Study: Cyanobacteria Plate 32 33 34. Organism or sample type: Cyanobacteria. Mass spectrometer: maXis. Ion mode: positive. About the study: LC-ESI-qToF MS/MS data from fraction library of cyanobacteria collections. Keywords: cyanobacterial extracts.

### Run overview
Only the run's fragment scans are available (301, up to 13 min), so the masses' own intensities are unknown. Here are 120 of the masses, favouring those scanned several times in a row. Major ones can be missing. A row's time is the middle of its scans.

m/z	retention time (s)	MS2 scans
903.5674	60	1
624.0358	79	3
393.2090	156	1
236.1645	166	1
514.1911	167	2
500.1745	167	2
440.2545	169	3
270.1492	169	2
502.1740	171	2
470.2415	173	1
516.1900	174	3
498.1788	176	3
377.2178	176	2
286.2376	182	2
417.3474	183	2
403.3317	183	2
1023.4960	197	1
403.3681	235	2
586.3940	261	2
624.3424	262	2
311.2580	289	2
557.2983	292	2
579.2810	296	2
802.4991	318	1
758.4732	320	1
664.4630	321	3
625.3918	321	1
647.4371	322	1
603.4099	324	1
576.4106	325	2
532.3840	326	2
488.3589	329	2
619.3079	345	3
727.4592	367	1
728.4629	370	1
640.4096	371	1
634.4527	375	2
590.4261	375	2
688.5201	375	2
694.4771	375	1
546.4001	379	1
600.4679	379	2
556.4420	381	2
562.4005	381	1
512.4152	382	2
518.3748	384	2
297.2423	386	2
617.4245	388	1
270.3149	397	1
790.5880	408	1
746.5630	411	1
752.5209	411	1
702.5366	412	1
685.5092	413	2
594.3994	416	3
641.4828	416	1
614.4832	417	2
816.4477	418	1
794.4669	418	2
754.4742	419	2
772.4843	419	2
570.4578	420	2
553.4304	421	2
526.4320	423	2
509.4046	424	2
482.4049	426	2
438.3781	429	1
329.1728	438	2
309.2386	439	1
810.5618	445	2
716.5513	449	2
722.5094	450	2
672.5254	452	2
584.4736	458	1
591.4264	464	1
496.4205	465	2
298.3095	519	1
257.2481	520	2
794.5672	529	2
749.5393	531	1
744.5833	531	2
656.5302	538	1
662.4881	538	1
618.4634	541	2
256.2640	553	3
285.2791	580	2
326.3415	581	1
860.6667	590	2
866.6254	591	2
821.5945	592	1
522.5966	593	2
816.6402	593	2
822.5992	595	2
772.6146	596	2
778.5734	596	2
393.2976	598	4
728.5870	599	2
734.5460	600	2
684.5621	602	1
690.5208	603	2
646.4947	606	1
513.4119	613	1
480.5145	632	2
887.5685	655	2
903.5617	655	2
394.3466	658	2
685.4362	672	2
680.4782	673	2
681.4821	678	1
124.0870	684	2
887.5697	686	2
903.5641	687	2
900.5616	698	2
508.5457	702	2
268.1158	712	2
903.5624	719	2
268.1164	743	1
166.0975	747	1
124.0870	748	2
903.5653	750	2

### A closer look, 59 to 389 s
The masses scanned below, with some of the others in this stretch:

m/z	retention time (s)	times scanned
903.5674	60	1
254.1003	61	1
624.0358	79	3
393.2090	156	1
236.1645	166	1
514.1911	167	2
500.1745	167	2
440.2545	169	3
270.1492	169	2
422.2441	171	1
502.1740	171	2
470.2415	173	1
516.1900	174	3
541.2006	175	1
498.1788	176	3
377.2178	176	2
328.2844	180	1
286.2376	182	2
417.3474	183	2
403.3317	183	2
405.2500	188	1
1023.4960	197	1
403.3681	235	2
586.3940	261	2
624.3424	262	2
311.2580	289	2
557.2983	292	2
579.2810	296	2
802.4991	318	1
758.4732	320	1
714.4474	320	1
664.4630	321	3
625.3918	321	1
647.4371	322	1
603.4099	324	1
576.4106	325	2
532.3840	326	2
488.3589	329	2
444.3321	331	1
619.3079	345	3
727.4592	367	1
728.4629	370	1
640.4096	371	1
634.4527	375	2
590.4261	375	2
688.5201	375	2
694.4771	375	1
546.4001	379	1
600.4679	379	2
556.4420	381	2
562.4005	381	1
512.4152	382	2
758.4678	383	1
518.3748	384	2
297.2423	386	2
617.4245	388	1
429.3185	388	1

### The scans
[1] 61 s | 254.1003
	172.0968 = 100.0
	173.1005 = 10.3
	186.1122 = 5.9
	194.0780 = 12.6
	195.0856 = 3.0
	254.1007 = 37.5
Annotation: Ion C10H17NNaO5+, likely [M+Na]+ of C10H17NO5; structure open. (p = 0.91).
Structure candidates for C10H17NO5 [M+Na]+, most likely first: 2-[acetyl(2-acetyloxyethyl)amino]ethyl acetate, CC(=O)OCCN(CCOC(C)=O)C(C)=O (0.42) | (2-acetamido-3-acetyloxybutyl) acetate, CC(=O)NC(COC(C)=O)C(C)OC(C)=O (0.04) | CC(=O)OCC(COC(C)=O)N(C)C(C)=O (in silico) (0.03) | not listed (0.51)
Fragment ions: 172.0968: C8H14NO3+ (C2H3NaO2 lost) | 186.1122: C9H16NO3+ (CHNaO2 lost) | 194.0780: C8H13NNaO3+ (C2H4O2 lost) | 254.1007: precursor

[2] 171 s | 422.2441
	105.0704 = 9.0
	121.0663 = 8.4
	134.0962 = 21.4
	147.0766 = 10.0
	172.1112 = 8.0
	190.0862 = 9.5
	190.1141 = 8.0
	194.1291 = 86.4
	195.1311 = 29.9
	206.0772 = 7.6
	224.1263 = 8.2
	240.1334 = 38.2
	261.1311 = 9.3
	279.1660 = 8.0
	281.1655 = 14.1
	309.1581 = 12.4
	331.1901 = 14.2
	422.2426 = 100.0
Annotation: Fragments with one fitting formula: 134.0962 C9H12N+, 105.0704 C8H9+.

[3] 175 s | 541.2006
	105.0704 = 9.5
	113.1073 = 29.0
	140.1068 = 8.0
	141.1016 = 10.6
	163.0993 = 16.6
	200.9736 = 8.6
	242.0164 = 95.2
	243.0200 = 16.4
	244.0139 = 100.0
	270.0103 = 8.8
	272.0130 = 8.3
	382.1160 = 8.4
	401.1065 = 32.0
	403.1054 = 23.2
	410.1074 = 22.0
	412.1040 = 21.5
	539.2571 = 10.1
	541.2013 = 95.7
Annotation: Fragments with one fitting formula: 113.1073 C6H13N2+, 105.0704 C8H9+.

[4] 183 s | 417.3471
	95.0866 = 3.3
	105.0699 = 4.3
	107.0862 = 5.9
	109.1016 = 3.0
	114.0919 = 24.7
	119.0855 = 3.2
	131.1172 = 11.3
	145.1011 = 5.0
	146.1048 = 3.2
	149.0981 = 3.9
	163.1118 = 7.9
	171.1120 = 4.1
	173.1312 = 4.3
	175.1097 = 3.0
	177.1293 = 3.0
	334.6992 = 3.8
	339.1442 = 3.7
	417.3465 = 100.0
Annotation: Ion C26H45N2O2+, likely [M+H]+ of C26H44N2O2; structure open. (p = 0.77).
Fragment ions: 95.0866: C7H11+ | 105.0699: C8H9+ | 107.0862: C8H11+ | 109.1016: C8H13+ | 114.0919: C6H12NO+ | 119.0855: C9H11+ | 131.1172: C6H15N2O+ | 145.1011: C11H13+ | 163.1118: C11H15O+ | 171.1120: C8H15N2O2+ | 417.3465: precursor

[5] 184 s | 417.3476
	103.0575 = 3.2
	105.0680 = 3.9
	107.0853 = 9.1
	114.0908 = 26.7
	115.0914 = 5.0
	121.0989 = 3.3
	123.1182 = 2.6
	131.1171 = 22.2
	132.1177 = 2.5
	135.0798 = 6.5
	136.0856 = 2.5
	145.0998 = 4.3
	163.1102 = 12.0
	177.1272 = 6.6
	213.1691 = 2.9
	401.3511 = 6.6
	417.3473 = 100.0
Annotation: Ion C26H45N2O2+, likely [M+H]+ of C26H44N2O2; structure open. (p = 0.74).
Fragment ions: 107.0853: C8H11+ | 114.0908: C6H12NO+ | 131.1171: C6H15N2O+ | 135.0798: C9H11O+ | 177.1272: C12H17O+ | 417.3473: precursor

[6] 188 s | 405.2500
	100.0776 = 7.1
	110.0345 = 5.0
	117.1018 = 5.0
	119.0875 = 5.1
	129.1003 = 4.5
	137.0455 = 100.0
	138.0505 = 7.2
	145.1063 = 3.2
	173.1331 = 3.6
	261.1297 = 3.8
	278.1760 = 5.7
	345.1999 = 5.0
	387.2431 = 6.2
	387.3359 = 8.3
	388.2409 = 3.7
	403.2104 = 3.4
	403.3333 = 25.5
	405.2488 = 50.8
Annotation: Ion C21H33N4O4+, likely [M+H]+ of C21H32N4O4; structure open. This scan alone may not settle the call. (p = 0.89).
Fragment ions: 110.0345: C4H4N3O+ | 117.1018: C5H13N2O+ | 137.0455: C5H5N4O+ | 278.1760: C16H24NO3+ | 405.2488: precursor

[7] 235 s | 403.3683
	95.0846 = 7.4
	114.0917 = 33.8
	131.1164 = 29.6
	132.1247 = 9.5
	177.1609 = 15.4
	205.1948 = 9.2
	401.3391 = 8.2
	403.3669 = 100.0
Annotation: Best ion formula, uncertain: C26H47N2O+. (p = 0.58).
Fragment ions: 95.0846: C7H11+ | 114.0917: C6H12NO+ | 205.1948: C15H25+ | 403.3669: precursor

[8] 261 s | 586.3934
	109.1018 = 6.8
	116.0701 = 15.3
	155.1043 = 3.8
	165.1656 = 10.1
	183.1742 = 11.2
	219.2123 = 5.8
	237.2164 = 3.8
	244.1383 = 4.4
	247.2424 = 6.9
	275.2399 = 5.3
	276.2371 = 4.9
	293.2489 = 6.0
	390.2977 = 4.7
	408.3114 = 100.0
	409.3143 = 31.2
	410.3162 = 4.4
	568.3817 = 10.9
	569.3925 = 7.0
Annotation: Mass differences fit H2O to 568.3817. Fragments with one fitting formula: 116.0701 C5H10NO2+, 109.1018 C8H13+.

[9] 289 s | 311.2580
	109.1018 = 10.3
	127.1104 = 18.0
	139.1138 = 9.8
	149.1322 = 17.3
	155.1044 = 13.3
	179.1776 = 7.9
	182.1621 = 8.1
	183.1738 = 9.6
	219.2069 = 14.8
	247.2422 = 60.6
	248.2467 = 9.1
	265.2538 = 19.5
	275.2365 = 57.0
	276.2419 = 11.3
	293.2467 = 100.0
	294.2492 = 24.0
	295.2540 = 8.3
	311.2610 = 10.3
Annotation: Best ion formula, uncertain: C19H35O3+. This ion alone may not settle the call. (p = 0.56).
Fragment ions: 109.1018: C8H13+ | 149.1322: C11H17+ | 183.1738: C12H23O+ | 247.2422: C18H31+ (CH2O2 + H2O lost) | 265.2538: C18H33O+ (CH2O2 lost) | 275.2365: C19H31O+ (2 H2O lost) | 293.2467: C19H33O2+ (H2O lost) | 311.2610: precursor

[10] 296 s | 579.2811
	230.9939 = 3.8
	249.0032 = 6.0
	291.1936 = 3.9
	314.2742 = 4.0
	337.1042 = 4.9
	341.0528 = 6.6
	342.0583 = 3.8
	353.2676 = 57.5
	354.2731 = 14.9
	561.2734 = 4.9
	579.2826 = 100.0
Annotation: Likely the lipid SQMG 16:0 (C25H48O11S, [M+Na]+). (p = 0.73).
Fragment ions: 230.9939: C6H8NaO6S+ | 561.2734: C25H46NaO10S+ (H2O lost) | 579.2826: precursor

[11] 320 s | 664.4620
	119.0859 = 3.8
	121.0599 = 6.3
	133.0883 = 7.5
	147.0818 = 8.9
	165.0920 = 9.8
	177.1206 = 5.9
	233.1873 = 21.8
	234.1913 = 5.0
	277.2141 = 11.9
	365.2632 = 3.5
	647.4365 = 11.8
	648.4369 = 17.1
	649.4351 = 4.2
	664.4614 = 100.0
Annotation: Ion formula C34H66NO11+; adduct and structure open. This scan alone may not settle the call.

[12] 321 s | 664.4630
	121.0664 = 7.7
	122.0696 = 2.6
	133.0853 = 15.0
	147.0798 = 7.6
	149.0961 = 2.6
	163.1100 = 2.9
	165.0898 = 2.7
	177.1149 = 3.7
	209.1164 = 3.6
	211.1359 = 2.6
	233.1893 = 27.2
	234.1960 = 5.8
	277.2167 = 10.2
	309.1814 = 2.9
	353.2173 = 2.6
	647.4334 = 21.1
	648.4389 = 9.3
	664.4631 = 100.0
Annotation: Tentatively Oxtoxynol-10, CC(C)(C)CC(C)(C)c1ccc(OCCOCCOCCOCCOCCOCCOCCOCCOCCOCCO)cc1 (C34H62O11, [M+NH4]+). (p = 0.57). Likely class: Benzene and substituted derivatives.
Structure candidates for C34H62O11 [M+NH4]+, most likely first: Oxtoxynol-10, CC(C)(C)CC(C)(C)c1ccc(OCCOCCOCCOCCOCCOCCOCCOCCOCCOCCO)cc1 (0.57) | CCCCCCCCc1ccc(OCCOCCOCCOCCOCCOCCOCCOCCOCCOCCO)cc1 (0.10) | CCCCCC(C)(C)c1ccc(OCCOCCOCCOCCOCCOCCOCCOCCOCCOCCO)cc1 (0.04) | not listed (0.29)
Fragment ions: 133.0853: C6H13O3+ | 147.0798: C10H11O+ | 149.0961: C10H13O+ | 165.0898: C10H13O2+ | 177.1149: C11H15NO+• | 209.1164: C12H17O3+ | 233.1893: C16H25O+ | 234.1960: C16H26O+• | 277.2167: C18H29O2+ | 353.2173: C16H33O8+ | 647.4334: C34H63O11+ (NH3 lost) | 664.4631: precursor

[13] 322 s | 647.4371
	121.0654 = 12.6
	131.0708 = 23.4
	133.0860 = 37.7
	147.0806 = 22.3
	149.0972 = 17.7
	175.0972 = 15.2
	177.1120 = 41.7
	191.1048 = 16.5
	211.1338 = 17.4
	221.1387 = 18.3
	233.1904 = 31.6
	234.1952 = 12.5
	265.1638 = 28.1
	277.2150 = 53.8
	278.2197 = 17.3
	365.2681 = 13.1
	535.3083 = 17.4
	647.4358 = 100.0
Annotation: Appears at about the same time as scan 12, and the two masses fit one molecule, C34H62O11, as [M+NH4]+ there and [M+H]+ here. [M+H]+ of C34H62O11; a weak lead is Oxtoxynol-10, CC(C)(C)CC(C)(C)c1ccc(OCCOCCOCCOCCOCCOCCOCCOCCOCCOCCO)cc1 or something close to it. (p = 0.52).
Structure candidates for C34H62O11 [M+H]+, most likely first: Oxtoxynol-10, CC(C)(C)CC(C)(C)c1ccc(OCCOCCOCCOCCOCCOCCOCCOCCOCCOCCO)cc1 (0.36) | CCCCCC(C)(C)c1ccc(OCCOCCOCCOCCOCCOCCOCCOCCOCCOCCO)cc1 (0.06) | CCCCCCCCc1ccc(OCCOCCOCCOCCOCCOCCOCCOCCOCCOCCO)cc1 (0.03) | not listed (0.55)
Fragment ions: 121.0654: C8H9O+ | 131.0708: C6H11O3+ | 133.0860: C6H13O3+ | 147.0806: C10H11O+ | 175.0972: C8H15O4+ | 177.1120: C8H17O4+ | 211.1338: C12H19O3+ | 221.1387: C10H21O5+ | 233.1904: C16H25O+ | 265.1638: C12H25O6+ | 277.2150: C18H29O2+ | 365.2681: C22H37O4+ | 535.3083: C26H47O11+ | 647.4358: precursor

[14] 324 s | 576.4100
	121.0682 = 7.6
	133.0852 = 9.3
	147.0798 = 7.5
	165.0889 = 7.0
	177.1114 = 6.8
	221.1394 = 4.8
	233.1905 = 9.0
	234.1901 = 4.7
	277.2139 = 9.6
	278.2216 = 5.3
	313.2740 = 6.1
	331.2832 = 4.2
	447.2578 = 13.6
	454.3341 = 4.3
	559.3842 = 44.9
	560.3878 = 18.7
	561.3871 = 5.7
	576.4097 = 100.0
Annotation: [M+NH4]+ of C30H54O9, probably Anapoe-X-114, CC(C)(C)CC(C)(C)c1ccc(OCCOCCOCCOCCOCCOCCOCCOCCO)cc1. (p = 0.72).
Structure candidates for C30H54O9 [M+NH4]+, most likely first: Anapoe-X-114, CC(C)(C)CC(C)(C)c1ccc(OCCOCCOCCOCCOCCOCCOCCOCCO)cc1 (0.72) | CCCCCCCCc1ccc(OCCOCCOCCOCCOCCOCCOCCOCCO)cc1 (0.04) | not listed (0.24)
Fragment ions: 133.0852: C6H13O3+ (*CCOCCOCCO) | 147.0798: C10H11O+ | 177.1114: C8H17O4+ (*CCOCCOCCOCCO) | 221.1394: C10H21O5+ (*CCOCCOCCOCCOCCO) | 233.1905: C16H25O+ (*CCOc1ccc(C(C)(C)CC(C)(C)C)cc1) | 313.2740: C19H37O3+ | 331.2832: C19H39O4+ | 447.2578: C22H39O9+ (*c1ccc(OCCOCCOCCOCCOCCOCCOCCOCCO)cc1) | 454.3341: C22H48NO8+ | 559.3842: C30H55O9+ (NH3 lost) | 576.4097: precursor

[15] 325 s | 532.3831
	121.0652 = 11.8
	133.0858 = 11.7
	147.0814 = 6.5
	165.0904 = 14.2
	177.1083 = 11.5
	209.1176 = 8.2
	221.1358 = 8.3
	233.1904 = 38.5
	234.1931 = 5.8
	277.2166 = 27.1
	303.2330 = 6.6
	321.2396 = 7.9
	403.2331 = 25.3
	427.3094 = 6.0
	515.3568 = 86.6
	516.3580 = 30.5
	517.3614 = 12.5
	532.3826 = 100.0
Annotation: [M+NH4]+ of C28H50O8, probably CC(C)(C)CC(C)(C)c1ccc(OCCOCCOCCOCCOCCOCCOCCO)cc1. (p = 0.75).
Structure candidates for C28H50O8 [M+NH4]+, most likely first: CC(C)(C)CC(C)(C)c1ccc(OCCOCCOCCOCCOCCOCCOCCO)cc1 (0.75) | CCCCCC(C)(C)c1ccc(OCCOCCOCCOCCOCCOCCOCCO)cc1 (0.04) | not listed (0.21)
Fragment ions: 121.0652: C8H9O+ | 147.0814: C10H11O+ | 165.0904: C10H13O2+ | 209.1176: C12H17O3+ | 233.1904: C16H25O+ (*CCOc1ccc(C(C)(C)CC(C)(C)C)cc1) | 277.2166: C18H29O2+ (*CCOCCOc1ccc(C(C)(C)CC(C)(C)C)cc1) | 403.2331: C20H35O8+ (*c1ccc(OCCOCCOCCOCCOCCOCCOCCO)cc1) | 515.3568: C28H51O8+ (NH3 lost) | 532.3826: precursor

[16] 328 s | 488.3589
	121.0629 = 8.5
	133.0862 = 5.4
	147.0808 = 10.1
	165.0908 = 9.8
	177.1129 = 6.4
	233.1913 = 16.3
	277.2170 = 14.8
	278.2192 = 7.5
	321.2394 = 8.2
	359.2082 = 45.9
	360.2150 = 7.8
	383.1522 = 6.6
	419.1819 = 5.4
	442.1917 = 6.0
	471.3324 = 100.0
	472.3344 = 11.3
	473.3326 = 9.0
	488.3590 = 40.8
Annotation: [M+NH4]+ of C26H46O7, probably CC(C)(C)CC(C)(C)c1ccc(OCCOCCOCCOCCOCCOCCO)cc1. (p = 0.75). Likely class: Benzene and substituted derivatives.
Structure candidates for C26H46O7 [M+NH4]+, most likely first: CC(C)(C)CC(C)(C)c1ccc(OCCOCCOCCOCCOCCOCCO)cc1 (0.75) | not listed (0.25)
Fragment ions: 147.0808: C10H11O+ | 165.0908: C10H13O2+ | 233.1913: C16H25O+ (*CCOc1ccc(C(C)(C)CC(C)(C)C)cc1) | 359.2082: C18H31O7+ (*c1ccc(OCCOCCOCCOCCOCCOCCO)cc1) | 471.3324: C26H47O7+ (NH3 lost) | 488.3590: precursor

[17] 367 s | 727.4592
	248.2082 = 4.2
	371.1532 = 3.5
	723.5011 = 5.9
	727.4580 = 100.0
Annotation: Best ion formula, uncertain: C37H68NaO12+. This ion alone may not settle the call.

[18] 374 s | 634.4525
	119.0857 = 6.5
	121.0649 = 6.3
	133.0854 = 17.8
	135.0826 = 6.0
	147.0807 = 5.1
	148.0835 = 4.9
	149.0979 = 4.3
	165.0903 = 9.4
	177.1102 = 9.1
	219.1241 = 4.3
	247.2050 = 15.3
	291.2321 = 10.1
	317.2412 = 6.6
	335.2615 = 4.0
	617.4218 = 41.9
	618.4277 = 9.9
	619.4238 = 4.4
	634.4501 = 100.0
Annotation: Tentatively Nonoxynol-9, CCCCCCCCCc1ccc(OCCOCCOCCOCCOCCOCCOCCOCCOCCO)cc1 (C33H60O10, [M+NH4]+). (p = 0.51).
Structure candidates for C33H60O10 [M+NH4]+, most likely first: Nonoxynol-9, CCCCCCCCCc1ccc(OCCOCCOCCOCCOCCOCCOCCOCCOCCO)cc1 (0.51) | CCC(C)CCC(CC)c1ccc(OCCOCCOCCOCCOCCOCCOCCOCCOCCO)cc1 (0.07) | CCC(C)CC(C)(CC)c1ccc(OCCOCCOCCOCCOCCOCCOCCOCCOCCO)cc1 (0.06) | CCCCCCC(C)(C)c1ccc(OCCOCCOCCOCCOCCOCCOCCOCCOCCO)cc1 (0.05) | not listed (0.31)
Fragment ions: 119.0857: C9H11+ | 121.0649: C8H9O+ | 133.0854: C6H13O3+ | 147.0807: C10H11O+ | 165.0903: C10H13O2+ | 219.1241: C10H19O5+ | 247.2050: C17H27O+ | 291.2321: C19H31O2+ | 617.4218: C33H61O10+ (NH3 lost) | 634.4501: precursor

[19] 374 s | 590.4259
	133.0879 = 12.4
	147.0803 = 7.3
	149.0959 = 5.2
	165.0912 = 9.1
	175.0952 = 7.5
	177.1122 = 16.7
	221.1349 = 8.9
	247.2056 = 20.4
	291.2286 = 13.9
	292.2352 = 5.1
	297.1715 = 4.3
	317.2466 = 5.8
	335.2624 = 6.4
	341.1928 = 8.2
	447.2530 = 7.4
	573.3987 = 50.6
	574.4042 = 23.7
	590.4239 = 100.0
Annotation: Best ion formula, uncertain: C31H60NO9+. (p = 0.79).
Fragment ions: 147.0803: C10H11O+ | 149.0959: C10H13O+ | 165.0912: C10H13O2+ | 175.0952: C8H15O4+ | 247.2056: C17H27O+ | 317.2466: C21H33O2+ | 573.3987: C31H57O9+ (NH3 lost) | 590.4239: precursor

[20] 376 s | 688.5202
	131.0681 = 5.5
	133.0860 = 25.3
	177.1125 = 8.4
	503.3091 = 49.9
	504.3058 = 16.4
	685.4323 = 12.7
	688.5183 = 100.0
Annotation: Ion C34H74NO12+, likely [M+NH4]+ of C34H70O12; structure open. (p = 0.73).
Fragment ions: 133.0860: C6H13O3+ | 177.1125: C8H17O4+ | 503.3091: C22H47O12+ | 688.5183: precursor

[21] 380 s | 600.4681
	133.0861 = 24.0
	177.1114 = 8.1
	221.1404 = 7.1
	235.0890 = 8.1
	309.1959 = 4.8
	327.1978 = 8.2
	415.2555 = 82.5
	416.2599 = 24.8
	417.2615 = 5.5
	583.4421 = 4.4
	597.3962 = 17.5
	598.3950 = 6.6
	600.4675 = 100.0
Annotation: [M+NH4]+ of C30H62O10; probably Polidocanol, CCCCCCCCCCCCOCCOCCOCCOCCOCCOCCOCCOCCOCCO or a near isomer. (p = 0.81). Likely class: Organooxygen compounds.
Fragment ions: 133.0861: C6H13O3+ | 177.1114: C8H17O4+ | 415.2555: C18H39O10+ | 583.4421: C30H63O10+ (NH3 lost) | 600.4675: precursor

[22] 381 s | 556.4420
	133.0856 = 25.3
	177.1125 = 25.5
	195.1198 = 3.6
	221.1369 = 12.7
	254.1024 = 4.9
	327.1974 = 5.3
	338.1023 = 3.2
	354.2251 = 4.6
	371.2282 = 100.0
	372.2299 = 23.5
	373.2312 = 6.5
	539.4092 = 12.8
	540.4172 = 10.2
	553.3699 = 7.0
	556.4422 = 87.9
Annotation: [M+NH4]+ of C28H58O9; a weak lead is Octaethylene glycol monododecyl ether, CCCCCCCCCCCCOCCOCCOCCOCCOCCOCCOCCOCCO or something close to it. (p = 0.68).
Fragment ions: 133.0856: C6H13O3+ | 177.1125: C8H17O4+ | 221.1369: C10H21O5+ | 371.2282: C16H35O9+ | 556.4422: precursor

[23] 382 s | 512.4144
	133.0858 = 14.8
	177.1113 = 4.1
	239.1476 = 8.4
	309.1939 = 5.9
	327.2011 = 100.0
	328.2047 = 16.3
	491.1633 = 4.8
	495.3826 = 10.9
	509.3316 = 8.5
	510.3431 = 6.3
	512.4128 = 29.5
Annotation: Ion C26H58NO8+, likely [M+NH4]+ of C26H54O8; structure open. (p = 0.91). Likely class: Organooxygen compounds. This scan alone may not settle the call.
Structure candidates for C26H54O8 [M+NH4]+, most likely first: Dodecylheptaglycol, CCCCCCCCCCCCOCCOCCOCCOCCOCCOCCOCCO (0.16) | CCCCCCCCCCC(C)OCCOCCOCCOCCOCCOCCOCCO (in silico) (0.06) | CCCCCCCC(CCCC)OCCOCCOCCOCCOCCOCCOCCO (0.05) | not listed (0.73)
Fragment ions: 133.0858: C6H13O3+ | 177.1113: C8H17O4+ | 239.1476: C10H23O6+ | 327.2011: C14H31O8+ | 512.4128: precursor

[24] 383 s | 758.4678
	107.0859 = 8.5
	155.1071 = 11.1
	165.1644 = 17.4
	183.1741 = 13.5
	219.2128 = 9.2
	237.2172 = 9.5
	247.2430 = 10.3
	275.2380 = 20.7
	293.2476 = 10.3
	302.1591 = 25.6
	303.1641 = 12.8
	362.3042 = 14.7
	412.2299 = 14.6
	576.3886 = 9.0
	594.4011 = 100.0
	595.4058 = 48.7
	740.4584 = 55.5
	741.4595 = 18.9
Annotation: Tentative formulas, best first: C37H69NNaO13+, score 0.19. Mass differences fit H2O to 740.4584. Fragments with one fitting formula: 165.1644 C12H21+, 155.1071 C9H15O2+, 107.0859 C8H11+.

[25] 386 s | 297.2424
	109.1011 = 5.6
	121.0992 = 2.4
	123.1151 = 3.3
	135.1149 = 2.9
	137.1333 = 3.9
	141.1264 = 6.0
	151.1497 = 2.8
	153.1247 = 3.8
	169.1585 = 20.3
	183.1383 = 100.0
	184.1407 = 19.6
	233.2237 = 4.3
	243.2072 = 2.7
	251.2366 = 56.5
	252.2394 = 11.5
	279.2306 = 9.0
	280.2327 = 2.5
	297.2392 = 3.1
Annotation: Ion C18H33O3+, likely [M+H]+ of C18H32O3; structure open. (p = 0.90).
Fragment ions: 109.1011: C8H13+ | 141.1264: C9H17O+ | 169.1585: C11H21O+ | 183.1383: C11H19O2+ | 251.2366: C17H31O+ (CH2O2 lost) | 279.2306: C18H31O2+ (H2O lost) | 297.2392: precursor

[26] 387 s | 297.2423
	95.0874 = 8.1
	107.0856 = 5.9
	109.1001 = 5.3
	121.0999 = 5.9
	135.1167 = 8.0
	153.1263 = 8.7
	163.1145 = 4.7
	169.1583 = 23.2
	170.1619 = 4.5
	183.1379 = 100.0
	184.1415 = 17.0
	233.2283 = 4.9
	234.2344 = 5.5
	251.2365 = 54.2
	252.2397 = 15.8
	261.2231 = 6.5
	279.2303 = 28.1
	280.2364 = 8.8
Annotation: Ion formula C18H33O3+; adduct and structure open. (p = 0.99).
Fragment ions: 107.0856: C8H11+ | 109.1001: C8H13+ | 135.1167: C10H15+ | 153.1263: C10H17O+ | 169.1583: C11H21O+ | 183.1379: C11H19O2+ | 251.2365: C17H31O+ (CH2O2 lost) | 279.2303: C18H31O2+ (H2O lost)

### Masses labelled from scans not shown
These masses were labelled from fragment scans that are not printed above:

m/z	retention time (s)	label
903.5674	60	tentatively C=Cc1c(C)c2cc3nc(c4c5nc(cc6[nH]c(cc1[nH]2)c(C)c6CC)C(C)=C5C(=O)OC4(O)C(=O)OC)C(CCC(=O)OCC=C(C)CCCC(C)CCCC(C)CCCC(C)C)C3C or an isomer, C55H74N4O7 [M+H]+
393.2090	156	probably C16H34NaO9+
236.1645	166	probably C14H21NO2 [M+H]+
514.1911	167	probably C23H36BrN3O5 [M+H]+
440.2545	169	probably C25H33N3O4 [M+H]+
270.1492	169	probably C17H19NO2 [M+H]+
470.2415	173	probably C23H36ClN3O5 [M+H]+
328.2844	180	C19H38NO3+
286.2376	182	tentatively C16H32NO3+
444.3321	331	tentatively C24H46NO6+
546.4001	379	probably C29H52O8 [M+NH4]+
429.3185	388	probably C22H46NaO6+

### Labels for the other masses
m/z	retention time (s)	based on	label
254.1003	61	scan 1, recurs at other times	probably C10H17NO5 [M+Na]+ (perhaps background, or a peak's tail)
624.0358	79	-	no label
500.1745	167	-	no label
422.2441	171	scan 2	no label
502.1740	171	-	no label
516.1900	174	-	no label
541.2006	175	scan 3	no label
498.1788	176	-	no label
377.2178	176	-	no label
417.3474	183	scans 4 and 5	probably C26H44N2O2 [M+H]+
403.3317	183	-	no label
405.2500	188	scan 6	probably C21H32N4O4 [M+H]+
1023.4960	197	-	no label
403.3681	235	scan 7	tentatively C26H47N2O+
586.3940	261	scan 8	no label
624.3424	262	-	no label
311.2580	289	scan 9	tentatively C19H35O3+
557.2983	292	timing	probably [M+H]+ of the molecule that gives 579.2810 (likely SQMG 16:0)
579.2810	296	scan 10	likely SQMG 16:0, C25H48O11S [M+Na]+
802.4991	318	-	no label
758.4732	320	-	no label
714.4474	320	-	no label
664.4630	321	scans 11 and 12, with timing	probably [M+NH4]+ of the molecule that gives 647.4371 (tentatively Oxtoxynol-10 or an isomer), usually a lab contaminant
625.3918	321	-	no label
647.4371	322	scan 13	tentatively Oxtoxynol-10 or an isomer, C34H62O11 [M+H]+, usually a lab contaminant
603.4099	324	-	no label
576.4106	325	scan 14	likely Anapoe-X-114, C30H54O9 [M+NH4]+, usually a lab contaminant
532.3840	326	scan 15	likely CC(C)(C)CC(C)(C)c1ccc(OCCOCCOCCOCCOCCOCCOCCO)cc1, C28H50O8 [M+NH4]+, usually a lab contaminant
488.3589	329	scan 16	likely CC(C)(C)CC(C)(C)c1ccc(OCCOCCOCCOCCOCCOCCO)cc1, C26H46O7 [M+NH4]+, usually a lab contaminant
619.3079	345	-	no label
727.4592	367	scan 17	tentatively C37H68NaO12+
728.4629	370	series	probably a PEG-type polymer or detergent, in a series with steps of C2H4O
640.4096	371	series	probably a PEG-type polymer or detergent, in a series with steps of C2H4O
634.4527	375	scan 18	tentatively Nonoxynol-9, C33H60O10 [M+NH4]+, usually a lab contaminant
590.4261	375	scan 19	tentatively C31H60NO9+
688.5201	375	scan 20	probably C34H70O12 [M+NH4]+
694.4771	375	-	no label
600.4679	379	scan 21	likely Polidocanol or an isomer, C30H62O10 [M+NH4]+, usually a lab contaminant
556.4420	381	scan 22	tentatively Octaethylene glycol monododecyl ether or an isomer, C28H58O9 [M+NH4]+, usually a lab contaminant
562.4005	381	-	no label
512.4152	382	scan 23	probably C26H54O8 [M+NH4]+
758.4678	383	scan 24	no label
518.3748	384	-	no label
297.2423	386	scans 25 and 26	probably C18H32O3 [M+H]+
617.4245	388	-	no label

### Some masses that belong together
- At 296 s, 2 masses probably come from one molecule, likely SQMG 16:0 (C25H48O11S): 579.2810 [M+Na]+ and 557.2983 [M+H]+.
- At 322 s, 2 masses probably come from one molecule, tentatively Oxtoxynol-10 or an isomer (C34H62O11), usually a lab contaminant: 647.4371 [M+H]+ and 664.4630 [M+NH4]+.